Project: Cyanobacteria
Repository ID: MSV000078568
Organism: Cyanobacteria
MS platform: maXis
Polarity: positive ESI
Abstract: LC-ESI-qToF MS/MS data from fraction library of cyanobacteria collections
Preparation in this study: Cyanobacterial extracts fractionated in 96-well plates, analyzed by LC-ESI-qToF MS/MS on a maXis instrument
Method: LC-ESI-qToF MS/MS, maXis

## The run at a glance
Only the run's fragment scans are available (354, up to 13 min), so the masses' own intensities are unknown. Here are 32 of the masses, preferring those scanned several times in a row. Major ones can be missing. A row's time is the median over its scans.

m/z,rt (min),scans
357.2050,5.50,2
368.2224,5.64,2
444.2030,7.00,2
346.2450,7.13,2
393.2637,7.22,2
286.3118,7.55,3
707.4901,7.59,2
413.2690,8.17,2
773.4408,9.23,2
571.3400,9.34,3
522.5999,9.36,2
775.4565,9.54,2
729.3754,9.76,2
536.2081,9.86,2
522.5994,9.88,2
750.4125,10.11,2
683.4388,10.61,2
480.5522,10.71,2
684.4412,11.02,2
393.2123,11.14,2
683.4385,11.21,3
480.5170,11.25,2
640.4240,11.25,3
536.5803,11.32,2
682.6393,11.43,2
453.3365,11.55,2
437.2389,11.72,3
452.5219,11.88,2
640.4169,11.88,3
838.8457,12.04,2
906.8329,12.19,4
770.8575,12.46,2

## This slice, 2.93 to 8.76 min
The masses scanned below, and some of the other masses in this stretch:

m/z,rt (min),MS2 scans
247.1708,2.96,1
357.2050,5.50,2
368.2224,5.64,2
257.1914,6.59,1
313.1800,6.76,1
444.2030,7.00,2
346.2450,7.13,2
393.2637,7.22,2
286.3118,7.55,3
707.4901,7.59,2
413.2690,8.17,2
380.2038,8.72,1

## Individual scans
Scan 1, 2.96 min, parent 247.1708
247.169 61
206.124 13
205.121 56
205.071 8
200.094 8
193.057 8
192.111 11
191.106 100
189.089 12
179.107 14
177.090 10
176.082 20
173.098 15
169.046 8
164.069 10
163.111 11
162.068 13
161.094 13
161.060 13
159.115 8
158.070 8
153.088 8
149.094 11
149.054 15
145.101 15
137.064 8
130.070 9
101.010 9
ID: Tentative composition C16H23O2+.
Peak assignments:
  145.101: C11H13+
  159.115: C12H15+
  161.060: C10H9O2+
  161.094: C11H13O+
  163.111: C11H15O+
  173.098: C12H13O+
  177.090: C11H13O2+
  179.107: C11H15O2+
  189.089: C12H13O2+
  191.106: C12H15O2+
  205.121: C13H17O2+
  247.169: precursor

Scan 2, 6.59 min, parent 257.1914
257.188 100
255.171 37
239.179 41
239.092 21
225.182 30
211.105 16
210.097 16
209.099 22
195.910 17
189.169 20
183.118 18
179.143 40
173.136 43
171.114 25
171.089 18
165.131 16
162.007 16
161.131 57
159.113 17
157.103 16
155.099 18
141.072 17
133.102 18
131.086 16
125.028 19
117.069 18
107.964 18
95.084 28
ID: Tentative composition C18H25O+. Much of the strong signal is not assigned to this ion.

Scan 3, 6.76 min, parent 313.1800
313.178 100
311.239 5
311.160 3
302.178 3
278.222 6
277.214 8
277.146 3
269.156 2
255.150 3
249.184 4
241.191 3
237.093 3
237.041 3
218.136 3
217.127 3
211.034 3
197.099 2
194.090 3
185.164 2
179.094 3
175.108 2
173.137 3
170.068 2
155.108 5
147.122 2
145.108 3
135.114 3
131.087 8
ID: Tentative composition C20H25O3+. The call may need more than this one scan.

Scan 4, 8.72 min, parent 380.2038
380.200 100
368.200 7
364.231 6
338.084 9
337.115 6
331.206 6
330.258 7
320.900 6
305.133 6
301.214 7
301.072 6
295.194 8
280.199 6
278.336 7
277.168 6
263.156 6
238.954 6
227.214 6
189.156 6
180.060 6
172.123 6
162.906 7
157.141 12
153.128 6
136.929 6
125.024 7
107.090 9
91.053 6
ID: Tentative composition C22H31NNaOS+. This ion alone may not settle the call.

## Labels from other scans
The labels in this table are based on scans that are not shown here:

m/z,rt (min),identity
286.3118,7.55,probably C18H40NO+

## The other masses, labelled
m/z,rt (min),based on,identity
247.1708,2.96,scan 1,tentatively C16H23O2+
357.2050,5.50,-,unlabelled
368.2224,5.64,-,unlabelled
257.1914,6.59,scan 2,tentatively C18H25O+ (the spectrum may be mixed)
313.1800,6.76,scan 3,tentatively C20H25O3+
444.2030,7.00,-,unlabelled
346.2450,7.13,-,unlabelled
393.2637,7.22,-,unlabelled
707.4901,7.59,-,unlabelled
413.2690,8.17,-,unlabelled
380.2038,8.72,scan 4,tentatively C22H31NNaOS+